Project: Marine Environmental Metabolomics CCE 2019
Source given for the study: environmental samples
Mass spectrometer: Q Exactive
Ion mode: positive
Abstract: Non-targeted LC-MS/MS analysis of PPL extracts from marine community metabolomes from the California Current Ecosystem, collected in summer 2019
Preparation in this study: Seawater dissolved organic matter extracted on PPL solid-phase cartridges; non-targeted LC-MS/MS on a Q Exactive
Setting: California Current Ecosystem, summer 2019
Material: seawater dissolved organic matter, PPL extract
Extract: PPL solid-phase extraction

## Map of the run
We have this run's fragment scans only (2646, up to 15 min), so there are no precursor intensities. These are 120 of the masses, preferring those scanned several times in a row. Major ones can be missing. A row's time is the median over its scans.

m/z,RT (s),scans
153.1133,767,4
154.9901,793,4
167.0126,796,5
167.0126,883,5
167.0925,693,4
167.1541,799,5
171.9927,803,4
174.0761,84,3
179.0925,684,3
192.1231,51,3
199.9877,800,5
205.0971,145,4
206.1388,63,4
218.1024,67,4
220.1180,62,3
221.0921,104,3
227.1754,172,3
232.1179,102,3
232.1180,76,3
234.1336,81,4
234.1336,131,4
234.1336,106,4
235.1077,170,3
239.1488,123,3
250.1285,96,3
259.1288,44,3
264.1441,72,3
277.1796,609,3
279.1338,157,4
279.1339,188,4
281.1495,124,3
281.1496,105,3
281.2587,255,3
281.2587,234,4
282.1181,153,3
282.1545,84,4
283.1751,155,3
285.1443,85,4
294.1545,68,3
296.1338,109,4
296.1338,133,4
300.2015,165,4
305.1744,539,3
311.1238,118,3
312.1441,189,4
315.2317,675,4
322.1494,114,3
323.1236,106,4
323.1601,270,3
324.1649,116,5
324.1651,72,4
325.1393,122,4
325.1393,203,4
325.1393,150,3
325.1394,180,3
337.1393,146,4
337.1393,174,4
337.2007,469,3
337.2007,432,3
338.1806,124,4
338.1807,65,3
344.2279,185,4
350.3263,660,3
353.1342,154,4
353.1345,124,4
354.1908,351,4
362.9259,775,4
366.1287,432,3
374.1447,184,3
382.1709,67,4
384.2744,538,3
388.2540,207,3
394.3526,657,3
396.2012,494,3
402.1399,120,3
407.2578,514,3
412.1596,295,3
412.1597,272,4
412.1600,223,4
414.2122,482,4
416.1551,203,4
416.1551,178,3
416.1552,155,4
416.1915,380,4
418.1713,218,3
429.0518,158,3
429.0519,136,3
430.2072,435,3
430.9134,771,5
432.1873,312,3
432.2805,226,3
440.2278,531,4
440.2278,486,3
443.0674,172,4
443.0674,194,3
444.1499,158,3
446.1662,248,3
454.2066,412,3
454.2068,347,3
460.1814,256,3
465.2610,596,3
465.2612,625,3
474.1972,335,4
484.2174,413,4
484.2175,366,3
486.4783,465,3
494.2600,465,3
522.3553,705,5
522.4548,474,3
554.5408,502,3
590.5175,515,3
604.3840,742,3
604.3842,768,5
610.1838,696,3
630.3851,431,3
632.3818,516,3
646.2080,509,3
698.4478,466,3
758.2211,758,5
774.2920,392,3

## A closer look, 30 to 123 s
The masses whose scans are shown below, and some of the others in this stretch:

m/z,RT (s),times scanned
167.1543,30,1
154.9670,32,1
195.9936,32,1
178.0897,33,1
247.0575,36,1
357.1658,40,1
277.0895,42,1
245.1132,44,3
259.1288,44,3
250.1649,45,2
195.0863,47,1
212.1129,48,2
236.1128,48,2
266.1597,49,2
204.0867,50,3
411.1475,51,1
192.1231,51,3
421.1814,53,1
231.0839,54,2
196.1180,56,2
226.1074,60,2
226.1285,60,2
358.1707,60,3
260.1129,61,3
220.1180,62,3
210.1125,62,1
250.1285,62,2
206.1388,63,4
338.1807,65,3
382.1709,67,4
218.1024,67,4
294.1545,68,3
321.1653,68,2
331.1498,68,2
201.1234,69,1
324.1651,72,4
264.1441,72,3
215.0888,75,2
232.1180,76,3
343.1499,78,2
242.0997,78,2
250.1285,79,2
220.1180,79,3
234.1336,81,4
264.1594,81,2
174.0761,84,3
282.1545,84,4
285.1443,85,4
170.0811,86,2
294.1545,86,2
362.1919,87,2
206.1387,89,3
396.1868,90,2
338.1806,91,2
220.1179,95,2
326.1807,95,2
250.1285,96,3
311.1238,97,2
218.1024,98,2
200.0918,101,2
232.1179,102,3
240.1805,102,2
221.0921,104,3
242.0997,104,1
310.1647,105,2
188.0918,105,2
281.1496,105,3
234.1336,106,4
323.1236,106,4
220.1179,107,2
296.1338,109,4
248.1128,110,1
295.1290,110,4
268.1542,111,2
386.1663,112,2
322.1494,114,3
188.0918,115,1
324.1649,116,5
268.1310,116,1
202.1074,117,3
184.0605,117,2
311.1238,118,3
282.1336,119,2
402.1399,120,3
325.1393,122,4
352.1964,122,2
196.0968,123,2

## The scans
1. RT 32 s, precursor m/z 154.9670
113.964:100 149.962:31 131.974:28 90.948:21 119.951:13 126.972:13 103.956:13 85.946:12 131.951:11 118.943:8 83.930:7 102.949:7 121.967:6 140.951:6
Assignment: Reads as inorganic or metal-containing ion.

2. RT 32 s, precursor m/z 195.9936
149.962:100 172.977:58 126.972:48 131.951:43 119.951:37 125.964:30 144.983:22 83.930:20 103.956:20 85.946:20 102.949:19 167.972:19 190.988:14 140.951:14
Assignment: Reads as inorganic or metal-containing ion.

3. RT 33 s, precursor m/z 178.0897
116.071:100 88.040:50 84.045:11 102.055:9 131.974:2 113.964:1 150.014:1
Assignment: The ion is C7H16NO2S+.
Candidates for C7H16NO2S [M]+, with the chance of each:
  (3-amino-4-methoxy-4-oxobutyl)-dimethylsulfanium, COC(=O)C(N)CC[S+](C)C: 0.31
  not listed: 0.69
Fragment ions:
  84.045 C4H6NO+
  88.040 C3H6NO2+ loss of C4H10S
  102.055 C4H8NO2+ loss of C3H8S
  116.071 C5H10NO2+ loss of C2H6S

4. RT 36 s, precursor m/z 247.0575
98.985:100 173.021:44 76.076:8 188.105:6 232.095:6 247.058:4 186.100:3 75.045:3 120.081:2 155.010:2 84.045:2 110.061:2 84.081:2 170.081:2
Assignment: Formula candidates: C6H16O8P+ 0.76. The first would be C6H15O8P as [M+H]+. Under C6H16O8P+: fragments: 173.021 C3H10O6P+, 98.985 H4O4P+.

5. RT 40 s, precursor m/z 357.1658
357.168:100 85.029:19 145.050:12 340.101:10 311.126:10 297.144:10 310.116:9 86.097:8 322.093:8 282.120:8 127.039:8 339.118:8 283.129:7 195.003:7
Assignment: Best ion formula, uncertain: C16H25N2O7+. Another ion of the same compound would help confirm this.
Fragment ions:
  85.029 C4H5O2+
  86.097 C5H12N+
  127.039 C6H7O3+
  145.050 C6H9O4+
  283.129 C13H19N2O5+ loss of C3H6O2
  297.144 C14H21N2O5+ loss of C2H4O2
  310.116 C14H18N2O6+•
  357.168 C16H25N2O7+ (precursor)

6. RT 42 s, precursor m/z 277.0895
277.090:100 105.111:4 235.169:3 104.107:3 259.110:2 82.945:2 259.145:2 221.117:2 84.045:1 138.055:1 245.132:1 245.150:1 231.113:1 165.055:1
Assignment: By mass alone: 138.055 C7H8NO2+, 84.045 C4H6NO+. Possible markers: 84.045 (glutamate or glutamine fragment).

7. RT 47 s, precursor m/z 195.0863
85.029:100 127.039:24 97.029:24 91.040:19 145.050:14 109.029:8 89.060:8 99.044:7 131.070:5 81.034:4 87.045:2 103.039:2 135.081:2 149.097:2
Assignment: Likely formula C7H14O6 ([M+H]+, ion C7H15O6+). Class: Organooxygen compounds.
Candidates for C7H14O6 [M+H]+, with the chance of each:
  Methyl beta-galactoside, COC1OC(CO)C(O)C(O)C1O: 0.43
  2-(hydroxymethyl)-5-methoxyoxane-3,4,5-triol, COC1(O)COC(CO)C(O)C1O: 0.04
  not listed: 0.53
Fragment ions:
  85.029 C4H5O2+
  89.060 C4H9O2+
  91.040 C3H7O3+
  97.029 C5H5O2+
  99.044 C5H7O2+
  109.029 C6H5O2+
  127.039 C6H7O3+
  131.070 C6H11O3+ loss of CH2O2 + H2O
  145.050 C6H9O4+

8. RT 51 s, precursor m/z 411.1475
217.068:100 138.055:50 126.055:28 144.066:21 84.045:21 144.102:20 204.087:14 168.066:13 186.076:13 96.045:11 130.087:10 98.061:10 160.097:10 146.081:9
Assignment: Elutes with scan 7, and the two masses fit one molecule, C7H14O6, as [M+H]+ there and [2M+Na]+ here. That would make the ion C14H28NaO12+.

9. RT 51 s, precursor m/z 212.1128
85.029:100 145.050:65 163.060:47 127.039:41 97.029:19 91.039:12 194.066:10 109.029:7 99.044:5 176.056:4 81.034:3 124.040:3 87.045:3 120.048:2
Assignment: Comes out with scan 7, and the two masses fit one molecule, C7H14O6, as [M+H]+ there and [M+NH4]+ here. Tentatively Methyl beta-galactoside, COC1OC(CO)C(O)C(O)C1O or a related isomer (C7H14O6, [M+NH4]+).
Fragment ions:
  85.029 C4H5O2+
  91.039 C3H7O3+
  97.029 C5H5O2+
  99.044 C5H7O2+
  109.029 C6H5O2+
  127.039 C6H7O3+
  145.050 C6H9O4+
  163.060 C6H11O5+

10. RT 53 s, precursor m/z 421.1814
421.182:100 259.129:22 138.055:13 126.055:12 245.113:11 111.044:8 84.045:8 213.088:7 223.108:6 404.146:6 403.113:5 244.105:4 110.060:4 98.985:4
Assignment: Best ion formula, uncertain: C17H29N2O10+.
Candidates, with the chance of each:
  COC1C2N=C(C)OC2OC(CO)C1OC1OC(CO)C(O)C(O)C1NC(C)=O as [M+H]+: 0.37
  COC1C(O)C(CO)OC(OC2C(CO)OC3OC(C)=NC3C2O)C1NC(C)=O as [M+H]+: 0.16
  CC(=O)NC1C(OCC2CO2)OC(COC(C)=O)C(OC(C)=O)C1OC(C)=O as [M+NH4]+: 0.04
  not listed: 0.43
Fragment ions:
  84.045 C4H6NO+
  110.060 C6H8NO+
  111.044 C6H7O2+
  126.055 C6H8NO2+
  138.055 C7H8NO2+
  213.088 C9H13N2O4+
  223.108 C11H15N2O3+
  244.105 C10H16N2O5+•
  245.113 C10H17N2O5+
  259.129 C11H19N2O5+
  421.182 C17H29N2O10+ (precursor)

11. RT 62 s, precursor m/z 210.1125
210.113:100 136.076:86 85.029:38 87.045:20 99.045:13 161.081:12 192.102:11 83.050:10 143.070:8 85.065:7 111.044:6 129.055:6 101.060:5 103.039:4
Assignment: The ion is C11H16NO3+.
Fragment ions:
  83.050 C5H7O+
  85.029 C4H5O2+
  85.065 C5H9O+
  87.045 C4H7O2+
  99.045 C5H7O2+
  101.060 C5H9O2+
  103.039 C4H7O3+
  111.044 C6H7O2+ loss of C5H9NO
  129.055 C6H9O3+ loss of C5H7N
  136.076 C8H10NO+ loss of C3H6O2
  143.070 C7H11O3+ loss of C4H5N
  192.102 C11H14NO2+ loss of H2O
  210.113 C11H16NO3+ (precursor)

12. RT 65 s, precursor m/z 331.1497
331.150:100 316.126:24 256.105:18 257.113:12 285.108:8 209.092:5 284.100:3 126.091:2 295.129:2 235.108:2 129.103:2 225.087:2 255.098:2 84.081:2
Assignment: Likely formula C14H22N2O7 ([M+H]+, ion C14H23N2O7+). Class: Carboxylic acids and derivatives.
Fragment ions:
  84.081 C5H10N+
  126.091 C7H12NO+
  129.103 C6H13N2O+
  209.092 C10H13N2O3+
  225.087 C10H13N2O4+
  235.108 C12H15N2O3+
  255.098 C11H15N2O5+ loss of C3H8O2
  256.105 C11H16N2O5+•
  257.113 C11H17N2O5+ loss of C3H6O2
  285.108 C12H17N2O6+ loss of C2H6O
  295.129 C14H19N2O5+ loss of 2 H2O
  316.126 C13H20N2O7+•
  331.150 C14H23N2O7+ (precursor)

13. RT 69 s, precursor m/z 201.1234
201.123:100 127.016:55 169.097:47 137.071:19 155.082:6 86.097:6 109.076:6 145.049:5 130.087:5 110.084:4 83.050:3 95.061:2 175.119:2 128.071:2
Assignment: Likely formula C9H16N2O3 ([M+H]+, ion C9H17N2O3+).
Fragment ions:
  83.050 C5H7O+
  86.097 C5H12N+
  109.076 C6H9N2+ loss of C3H8O3
  130.087 C6H12NO2+ loss of C3H5NO
  137.071 C7H9N2O+
  155.082 C7H11N2O2+ loss of C2H6O
  169.097 C8H13N2O2+ loss of CH4O
  201.123 C9H17N2O3+ (precursor)

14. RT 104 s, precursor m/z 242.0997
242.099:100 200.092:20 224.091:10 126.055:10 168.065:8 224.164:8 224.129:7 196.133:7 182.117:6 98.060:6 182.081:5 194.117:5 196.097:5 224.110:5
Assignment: Likely formula C9H17NO5 ([M+Na]+, ion C9H17NNaO5+). Class: Organooxygen compounds. Another ion of the same compound would help confirm this.
Fragment ions:
  98.060 C5H8NO+
  126.055 C6H8NO2+
  168.065 C8H10NO3+
  182.081 C9H12NO3+
  200.092 C9H14NO4+
  242.099 C9H17NNaO5+ (precursor)

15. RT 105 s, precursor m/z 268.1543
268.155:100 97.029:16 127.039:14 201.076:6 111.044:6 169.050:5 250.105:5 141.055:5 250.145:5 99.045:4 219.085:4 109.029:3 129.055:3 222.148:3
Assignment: The ion is C14H22NO4+.
Fragment ions:
  97.029 C5H5O2+
  99.045 C5H7O2+
  109.029 C6H5O2+
  111.044 C6H7O2+
  127.039 C6H7O3+
  129.055 C6H9O3+
  141.055 C7H9O3+
  169.050 C8H9O4+ loss of C6H13N
  250.145 C14H20NO3+ loss of H2O
  268.155 C14H22NO4+ (precursor)

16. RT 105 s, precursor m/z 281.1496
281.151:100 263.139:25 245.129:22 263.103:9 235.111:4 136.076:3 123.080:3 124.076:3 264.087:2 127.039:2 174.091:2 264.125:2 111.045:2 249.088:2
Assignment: The ion is C14H21N2O4+.
Candidates for C14H20N2O4 [M+H]+, with the chance of each:
  NCCCC(NC(Cc1ccccc1)C(=O)O)C(=O)O: 0.15
  2,5-bis(propylamino)terephthalic acid, CCCNc1cc(C(=O)O)c(NCCC)cc1C(=O)O: 0.09
  not listed: 0.76
Fragment ions:
  111.045 C6H7O2+
  123.080 C8H11O+
  124.076 C7H10NO+
  127.039 C6H7O3+
  136.076 C8H10NO+
  174.091 C11H12NO+
  245.129 C14H17N2O2+ loss of 2 H2O
  263.139 C14H19N2O3+ loss of H2O
  281.151 C14H21N2O4+ (precursor)

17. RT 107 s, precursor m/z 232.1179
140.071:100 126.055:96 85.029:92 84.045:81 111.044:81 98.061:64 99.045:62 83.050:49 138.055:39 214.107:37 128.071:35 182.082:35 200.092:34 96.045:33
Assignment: The ion is C10H18NO5+.
Fragment ions:
  83.050 C5H7O+
  84.045 C4H6NO+
  85.029 C4H5O2+
  96.045 C5H6NO+
  98.061 C5H8NO+
  99.045 C5H7O2+
  111.044 C6H7O2+
  126.055 C6H8NO2+
  128.071 C6H10NO2+
  138.055 C7H8NO2+
  140.071 C7H10NO2+ loss of C3H8O3
  182.082 C9H12NO3+
  200.092 C9H14NO4+ loss of CH4O
  214.107 C10H16NO4+ loss of H2O

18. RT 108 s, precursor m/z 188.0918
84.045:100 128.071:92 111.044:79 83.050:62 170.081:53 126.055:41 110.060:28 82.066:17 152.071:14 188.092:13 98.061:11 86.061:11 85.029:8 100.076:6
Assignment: The ion is C8H14NO4+. Class: Organooxygen compounds. Possibly formed in the source.
Fragment ions:
  82.066 C5H8N+
  83.050 C5H7O+
  84.045 C4H6NO+
  85.029 C4H5O2+
  86.061 C4H8NO+
  98.061 C5H8NO+ loss of C3H6O3
  100.076 C5H10NO+ loss of C3H4O3
  110.060 C6H8NO+ loss of C2H6O3
  111.044 C6H7O2+ loss of C2H7NO2
  126.055 C6H8NO2+ loss of C2H6O2
  128.071 C6H10NO2+ loss of C2H4O2
  152.071 C8H10NO2+ loss of 2 H2O
  170.081 C8H12NO3+ loss of H2O
  188.092 C8H14NO4+ (precursor)

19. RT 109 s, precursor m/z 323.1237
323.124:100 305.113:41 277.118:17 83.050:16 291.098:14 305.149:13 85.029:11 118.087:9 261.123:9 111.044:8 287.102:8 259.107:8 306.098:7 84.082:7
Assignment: The ion is C15H19N2O6+.
Fragment ions:
  83.050 C5H7O+
  84.082 C5H10N+
  85.029 C4H5O2+
  111.044 C6H7O2+
  118.087 C5H12NO2+
  261.123 C14H17N2O3+ loss of CH2O3
  277.118 C14H17N2O4+ loss of CH2O2
  291.098 C14H15N2O5+ loss of CH4O
  305.113 C15H17N2O5+ loss of H2O
  306.098 C15H16NO6+ loss of NH3
  323.124 C15H19N2O6+ (precursor)

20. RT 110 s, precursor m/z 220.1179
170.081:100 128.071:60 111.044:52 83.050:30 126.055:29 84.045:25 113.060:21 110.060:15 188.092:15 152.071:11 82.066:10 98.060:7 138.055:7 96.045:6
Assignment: Appears at about the same time as scan 14, and together they fit one molecule, C9H17NO5, as [M+Na]+ there and [M+H]+ here. So this ion is probably C9H18NO5+.
Fragment ions:
  82.066 C5H8N+
  83.050 C5H7O+
  84.045 C4H6NO+
  96.045 C5H6NO+
  98.060 C5H8NO+
  110.060 C6H8NO+
  111.044 C6H7O2+
  113.060 C6H9O2+
  126.055 C6H8NO2+
  128.071 C6H10NO2+ loss of C3H8O3
  138.055 C7H8NO2+
  152.071 C8H10NO2+
  170.081 C8H12NO3+
  188.092 C8H14NO4+ loss of CH4O

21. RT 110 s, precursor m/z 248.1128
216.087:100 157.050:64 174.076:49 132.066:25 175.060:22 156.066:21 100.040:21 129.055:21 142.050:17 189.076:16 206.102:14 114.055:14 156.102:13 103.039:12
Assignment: Likely formula C10H17NO6 ([M+H]+, ion C10H18NO6+). Class: Carboxylic acids and derivatives.
Fragment ions:
  100.040 C4H6NO2+
  103.039 C4H7O3+
  114.055 C5H8NO2+
  129.055 C6H9O3+
  132.066 C5H10NO3+
  142.050 C6H8NO3+
  156.066 C7H10NO3+ loss of C3H8O3
  156.102 C8H14NO2+ loss of C2H4O4
  157.050 C7H9O4+ loss of C3H9NO2
  174.076 C7H12NO4+ loss of C3H6O2
  175.060 C7H11O5+ loss of C3H7NO
  189.076 C8H13O5+ loss of C2H5NO
  206.102 C8H16NO5+ loss of C2H2O
  216.087 C9H14NO5+ loss of CH4O

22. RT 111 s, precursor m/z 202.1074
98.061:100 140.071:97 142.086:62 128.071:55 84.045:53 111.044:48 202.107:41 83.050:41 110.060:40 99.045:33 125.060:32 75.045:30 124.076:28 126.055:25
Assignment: The ion is C9H16NO4+. Possibly formed in the source.
Fragment ions:
  75.045 C3H7O2+
  83.050 C5H7O+
  84.045 C4H6NO+
  98.061 C5H8NO+
  99.045 C5H7O2+
  110.060 C6H8NO+ loss of C3H8O3
  111.044 C6H7O2+ loss of C3H9NO2
  124.076 C7H10NO+ loss of C2H6O3
  125.060 C7H9O2+ loss of C2H7NO2
  126.055 C6H8NO2+ loss of C3H8O2
  128.071 C6H10NO2+ loss of C3H6O2
  140.071 C7H10NO2+ loss of C2H6O2
  142.086 C7H12NO2+ loss of C2H4O2
  202.107 C9H16NO4+ (precursor)

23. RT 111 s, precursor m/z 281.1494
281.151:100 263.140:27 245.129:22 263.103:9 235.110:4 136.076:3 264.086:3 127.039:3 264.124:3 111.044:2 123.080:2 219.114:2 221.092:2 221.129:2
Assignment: The ion is C14H21N2O4+.
Fragment ions:
  111.044 C6H7O2+
  123.080 C8H11O+
  127.039 C6H7O3+
  136.076 C8H10NO+
  219.114 C12H15N2O2+ loss of C2H6O2
  221.092 C11H13N2O3+ loss of C3H8O
  221.129 C12H17N2O2+ loss of C2H4O2
  245.129 C14H17N2O2+ loss of 2 H2O
  263.140 C14H19N2O3+ loss of H2O
  264.124 C14H18NO4+ loss of NH3
  281.151 C14H21N2O4+ (precursor)

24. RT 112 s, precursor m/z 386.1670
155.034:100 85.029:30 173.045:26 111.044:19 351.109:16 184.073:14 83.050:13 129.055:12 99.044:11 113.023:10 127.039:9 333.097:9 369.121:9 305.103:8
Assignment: Likely formula C14H24O11 ([M+NH4]+, ion C14H28NO11+).
Fragment ions:
  83.050 C5H7O+
  85.029 C4H5O2+
  99.044 C5H7O2+
  111.044 C6H7O2+
  113.023 C5H5O3+
  127.039 C6H7O3+
  129.055 C6H9O3+
  155.034 C7H7O4+
  173.045 C7H9O5+

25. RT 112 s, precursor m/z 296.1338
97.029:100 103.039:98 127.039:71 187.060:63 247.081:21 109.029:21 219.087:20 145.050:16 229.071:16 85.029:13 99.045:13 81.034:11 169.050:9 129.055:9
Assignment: Likely formula C11H18O8 ([M+NH4]+, ion C11H22NO8+).
Fragment ions:
  81.034 C5H5O+
  85.029 C4H5O2+
  97.029 C5H5O2+
  99.045 C5H7O2+
  103.039 C4H7O3+
  109.029 C6H5O2+
  127.039 C6H7O3+
  129.055 C6H9O3+
  145.050 C6H9O4+
  169.050 C8H9O4+
  187.060 C8H11O5+
  219.087 C9H15O6+ loss of C2H7NO2
  229.071 C10H13O6+
  247.081 C10H15O7+

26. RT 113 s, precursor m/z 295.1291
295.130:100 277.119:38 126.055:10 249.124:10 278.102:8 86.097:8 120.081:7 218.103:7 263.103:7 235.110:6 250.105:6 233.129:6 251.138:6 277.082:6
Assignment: The ion is C14H19N2O5+.
Fragment ions:
  86.097 C5H12N+
  120.081 C8H10N+
  126.055 C6H8NO2+
  218.103 C9H16NO5+ loss of C5H3N
  233.129 C13H17N2O2+ loss of CH2O3
  249.124 C13H17N2O3+ loss of CH2O2
  263.103 C13H15N2O4+ loss of CH4O
  277.119 C14H17N2O4+ loss of H2O
  295.130 C14H19N2O5+ (precursor)

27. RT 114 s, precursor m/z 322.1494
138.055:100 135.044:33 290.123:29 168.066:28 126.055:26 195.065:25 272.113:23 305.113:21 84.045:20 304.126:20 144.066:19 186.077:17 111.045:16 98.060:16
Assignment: Likely formula C13H23NO8 ([M+H]+, ion C13H24NO8+). Class: Organooxygen compounds.
Fragment ions:
  84.045 C4H6NO+
  98.060 C5H8NO+
  111.045 C6H7O2+
  126.055 C6H8NO2+
  135.044 C8H7O2+
  138.055 C7H8NO2+
  144.066 C6H10NO3+
  168.066 C8H10NO3+
  186.077 C8H12NO4+
  195.065 C10H11O4+
  272.113 C12H18NO6+

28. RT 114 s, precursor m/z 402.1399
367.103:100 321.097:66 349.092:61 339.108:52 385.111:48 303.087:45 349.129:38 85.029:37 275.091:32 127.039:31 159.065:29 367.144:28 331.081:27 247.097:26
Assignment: The ion is C17H24NO10+.
Fragment ions:
  85.029 C4H5O2+
  127.039 C6H7O3+
  159.065 C7H11O4+
  247.097 C14H15O4+
  275.091 C15H15O5+
  303.087 C16H15O6+
  321.097 C16H17O7+
  339.108 C16H19O8+ loss of CH5NO2
  349.092 C17H17O8+ loss of 2 H2O + NH3
  367.103 C17H19O9+ loss of H2O + NH3

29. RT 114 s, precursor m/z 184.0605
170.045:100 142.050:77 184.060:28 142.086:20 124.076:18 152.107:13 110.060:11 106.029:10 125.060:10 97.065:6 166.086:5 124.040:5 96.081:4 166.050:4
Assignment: Likely formula C8H9NO4 ([M+H]+, ion C8H10NO4+). Class: Pyridines and derivatives.
Candidates for C8H9NO4 [M+H]+, with the chance of each:
  methyl 5-(dihydroxymethyl)pyridine-2-carboxylate, COC(=O)c1ccc(C(O)O)cn1: 0.16
  not listed: 0.84
Fragment ions:
  96.081 C6H10N+ loss of C2O4
  97.065 C6H9O+ loss of C2HNO3
  106.029 C6H4NO+ loss of C2H6O3
  110.060 C6H8NO+ loss of C2H2O3
  124.040 C6H6NO2+ loss of C2H4O2
  125.060 C7H9O2+ loss of CHNO2
  142.050 C6H8NO3+ loss of C2H2O
  166.050 C8H8NO3+ loss of H2O
  170.045 C7H8NO4+ loss of CH2
  184.060 C8H10NO4+ (precursor)

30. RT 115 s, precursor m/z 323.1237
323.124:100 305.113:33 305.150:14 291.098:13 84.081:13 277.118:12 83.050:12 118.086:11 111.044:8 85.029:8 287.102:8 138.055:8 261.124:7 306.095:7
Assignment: The ion is C15H19N2O6+.
Fragment ions:
  83.050 C5H7O+
  84.081 C5H10N+
  85.029 C4H5O2+
  111.044 C6H7O2+
  118.086 C5H12NO2+
  138.055 C7H8NO2+
  261.124 C14H17N2O3+ loss of CH2O3
  291.098 C14H15N2O5+ loss of CH4O
  305.113 C15H17N2O5+ loss of H2O
  323.124 C15H19N2O6+ (precursor)

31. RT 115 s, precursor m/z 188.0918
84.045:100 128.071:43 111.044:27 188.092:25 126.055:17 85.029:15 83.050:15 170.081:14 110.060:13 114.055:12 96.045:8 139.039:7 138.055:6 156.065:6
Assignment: The ion is C8H14NO4+. Class: Organooxygen compounds.
Fragment ions:
  83.050 C5H7O+
  84.045 C4H6NO+
  85.029 C4H5O2+
  96.045 C5H6NO+ loss of C3H8O3
  110.060 C6H8NO+ loss of C2H6O3
  111.044 C6H7O2+ loss of C2H7NO2
  114.055 C5H8NO2+ loss of C3H6O2
  126.055 C6H8NO2+ loss of C2H6O2
  128.071 C6H10NO2+ loss of C2H4O2
  138.055 C7H8NO2+
  139.039 C7H7O3+
  156.065 C7H10NO3+ loss of CH4O
  170.081 C8H12NO3+ loss of H2O
  188.092 C8H14NO4+ (precursor)

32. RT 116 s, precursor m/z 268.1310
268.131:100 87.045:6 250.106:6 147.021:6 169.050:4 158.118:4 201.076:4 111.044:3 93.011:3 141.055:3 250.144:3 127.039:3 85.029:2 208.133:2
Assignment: By mass alone: 158.118 C8H16NO2+, 141.055 C7H9O3+, 127.039 C6H7O3+, 111.044 C6H7O2+, 87.045 C4H7O2+, 85.029 C4H5O2+.

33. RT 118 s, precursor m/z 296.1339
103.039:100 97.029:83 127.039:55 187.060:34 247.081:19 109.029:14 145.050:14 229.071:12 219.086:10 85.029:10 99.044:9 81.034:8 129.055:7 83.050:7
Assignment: Likely formula C11H18O8 ([M+NH4]+, ion C11H22NO8+).
Fragment ions:
  81.034 C5H5O+
  83.050 C5H7O+
  85.029 C4H5O2+
  97.029 C5H5O2+
  99.044 C5H7O2+
  103.039 C4H7O3+
  109.029 C6H5O2+
  127.039 C6H7O3+
  129.055 C6H9O3+
  145.050 C6H9O4+
  187.060 C8H11O5+
  219.086 C9H15O6+ loss of C2H7NO2
  229.071 C10H13O6+
  247.081 C10H15O7+

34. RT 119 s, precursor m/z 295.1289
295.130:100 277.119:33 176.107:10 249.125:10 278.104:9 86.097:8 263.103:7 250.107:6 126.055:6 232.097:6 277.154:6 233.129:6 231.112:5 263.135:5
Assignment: The ion is C14H19N2O5+.
Fragment ions:
  86.097 C5H12N+
  126.055 C6H8NO2+
  176.107 C11H14NO+
  232.097 C13H14NO3+ loss of CH5NO2
  233.129 C13H17N2O2+ loss of CH2O3
  263.103 C13H15N2O4+ loss of CH4O
  277.119 C14H17N2O4+ loss of H2O
  278.104 C14H16NO5+ loss of NH3
  295.130 C14H19N2O5+ (precursor)

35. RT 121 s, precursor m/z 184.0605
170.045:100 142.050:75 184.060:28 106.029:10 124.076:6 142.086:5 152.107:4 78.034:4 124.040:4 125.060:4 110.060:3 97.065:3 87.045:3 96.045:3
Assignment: The ion is C8H10NO4+. Class: Pyridines and derivatives.
Fragment ions:
  106.029 C6H4NO+ loss of C2H6O3
  142.050 C6H8NO3+ loss of C2H2O
  170.045 C7H8NO4+ loss of CH2
  184.060 C8H10NO4+ (precursor)

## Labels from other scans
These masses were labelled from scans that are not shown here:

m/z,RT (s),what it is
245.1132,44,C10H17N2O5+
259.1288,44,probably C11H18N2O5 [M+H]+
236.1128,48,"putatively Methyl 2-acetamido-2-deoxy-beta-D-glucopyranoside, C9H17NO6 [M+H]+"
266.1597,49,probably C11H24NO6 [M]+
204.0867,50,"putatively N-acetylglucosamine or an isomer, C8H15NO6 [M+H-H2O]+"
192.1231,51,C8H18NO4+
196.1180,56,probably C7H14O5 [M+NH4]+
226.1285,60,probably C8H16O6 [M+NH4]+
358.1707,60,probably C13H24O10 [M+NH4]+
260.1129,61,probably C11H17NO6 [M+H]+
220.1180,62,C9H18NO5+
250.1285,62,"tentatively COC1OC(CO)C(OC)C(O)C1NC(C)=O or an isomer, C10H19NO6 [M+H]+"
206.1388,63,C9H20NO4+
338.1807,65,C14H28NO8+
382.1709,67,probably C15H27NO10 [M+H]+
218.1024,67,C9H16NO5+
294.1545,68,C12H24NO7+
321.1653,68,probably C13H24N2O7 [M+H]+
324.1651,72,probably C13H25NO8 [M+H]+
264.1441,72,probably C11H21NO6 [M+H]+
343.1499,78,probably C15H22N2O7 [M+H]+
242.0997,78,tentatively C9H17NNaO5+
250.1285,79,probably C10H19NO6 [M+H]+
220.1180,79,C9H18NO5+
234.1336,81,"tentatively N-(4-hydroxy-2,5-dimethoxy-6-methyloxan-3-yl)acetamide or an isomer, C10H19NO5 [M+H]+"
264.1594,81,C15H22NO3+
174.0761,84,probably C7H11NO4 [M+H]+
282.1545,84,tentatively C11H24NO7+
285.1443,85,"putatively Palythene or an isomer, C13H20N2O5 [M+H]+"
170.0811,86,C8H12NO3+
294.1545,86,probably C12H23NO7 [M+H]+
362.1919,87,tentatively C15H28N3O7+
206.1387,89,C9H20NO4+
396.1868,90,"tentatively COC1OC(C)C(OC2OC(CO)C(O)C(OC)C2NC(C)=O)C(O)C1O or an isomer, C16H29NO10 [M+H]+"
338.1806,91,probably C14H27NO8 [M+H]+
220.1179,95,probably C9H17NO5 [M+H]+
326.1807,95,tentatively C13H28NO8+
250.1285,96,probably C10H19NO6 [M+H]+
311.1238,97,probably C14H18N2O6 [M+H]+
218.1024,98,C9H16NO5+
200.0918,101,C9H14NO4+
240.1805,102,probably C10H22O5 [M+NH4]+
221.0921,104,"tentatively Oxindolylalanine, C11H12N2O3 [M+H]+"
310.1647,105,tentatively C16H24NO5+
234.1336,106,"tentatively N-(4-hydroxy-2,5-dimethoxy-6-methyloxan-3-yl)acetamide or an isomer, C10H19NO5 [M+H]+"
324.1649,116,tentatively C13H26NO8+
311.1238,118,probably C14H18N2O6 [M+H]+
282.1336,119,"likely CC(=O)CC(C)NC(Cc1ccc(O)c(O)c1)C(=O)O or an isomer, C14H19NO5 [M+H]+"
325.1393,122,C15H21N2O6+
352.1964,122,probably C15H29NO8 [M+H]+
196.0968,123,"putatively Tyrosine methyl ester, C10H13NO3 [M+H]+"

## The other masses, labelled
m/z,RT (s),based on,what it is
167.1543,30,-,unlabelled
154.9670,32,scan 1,probably an inorganic or metal-containing ion
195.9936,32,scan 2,probably an inorganic or metal-containing ion
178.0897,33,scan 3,C7H16NO2S+
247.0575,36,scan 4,unlabelled
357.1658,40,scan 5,tentatively C16H25N2O7+
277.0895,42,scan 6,unlabelled
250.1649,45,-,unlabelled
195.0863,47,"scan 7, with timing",probably [M+H]+ of the molecule that gives 212.1129 (tentatively Methyl beta-galactoside or an isomer)
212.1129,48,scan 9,"tentatively Methyl beta-galactoside or an isomer, C7H14O6 [M+NH4]+"
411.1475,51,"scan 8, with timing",probably [2M+Na]+ of the molecule that gives 212.1129 (tentatively Methyl beta-galactoside or an isomer)
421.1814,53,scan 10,tentatively C17H29N2O10+
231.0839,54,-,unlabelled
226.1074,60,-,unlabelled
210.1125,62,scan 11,C11H16NO3+
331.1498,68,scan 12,probably C14H22N2O7 [M+H]+
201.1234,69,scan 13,probably C9H16N2O3 [M+H]+
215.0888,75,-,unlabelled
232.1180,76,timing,probably [M+H-H2O]+ of the molecule that gives 250.1285 (C10H19NO6)
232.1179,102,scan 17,C10H18NO5+
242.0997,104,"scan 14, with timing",probably [M+Na]+ of the molecule that gives 220.1179 (C9H17NO5)
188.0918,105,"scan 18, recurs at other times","C8H14NO4+ (perhaps background, or a peak's tail)"
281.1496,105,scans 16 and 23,C14H21N2O4+
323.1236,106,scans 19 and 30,C15H19N2O6+
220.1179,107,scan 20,probably C9H17NO5 [M+H]+
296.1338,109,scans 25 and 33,probably C11H18O8 [M+NH4]+
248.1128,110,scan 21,probably C10H17NO6 [M+H]+
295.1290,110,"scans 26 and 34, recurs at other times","C14H19N2O5+ (perhaps background, or a peak's tail)"
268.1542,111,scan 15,C14H22NO4+
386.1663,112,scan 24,probably C14H24O11 [M+NH4]+
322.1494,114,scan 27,probably C13H23NO8 [M+H]+
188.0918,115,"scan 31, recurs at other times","C8H14NO4+ (perhaps background, or a peak's tail)"
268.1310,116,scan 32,unlabelled
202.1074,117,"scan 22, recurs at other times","C9H16NO4+ (perhaps background, or a peak's tail)"
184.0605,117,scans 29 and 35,probably C8H9NO4 [M+H]+
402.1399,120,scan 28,C17H24NO10+

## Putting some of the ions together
- At 48 s, 3 masses probably come from one molecule, tentatively Methyl beta-galactoside or an isomer (C7H14O6): 212.1129 [M+NH4]+, 195.0863 [M+H]+ and 411.1475 [2M+Na]+.
- At 79 s, 2 masses probably come from one molecule, C10H19NO6: 250.1285 [M+H]+ and 232.1180 [M+H-H2O]+.
- At 107 s, 2 masses probably come from one molecule, C9H17NO5: 220.1179 [M+H]+ and 242.0997 [M+Na]+.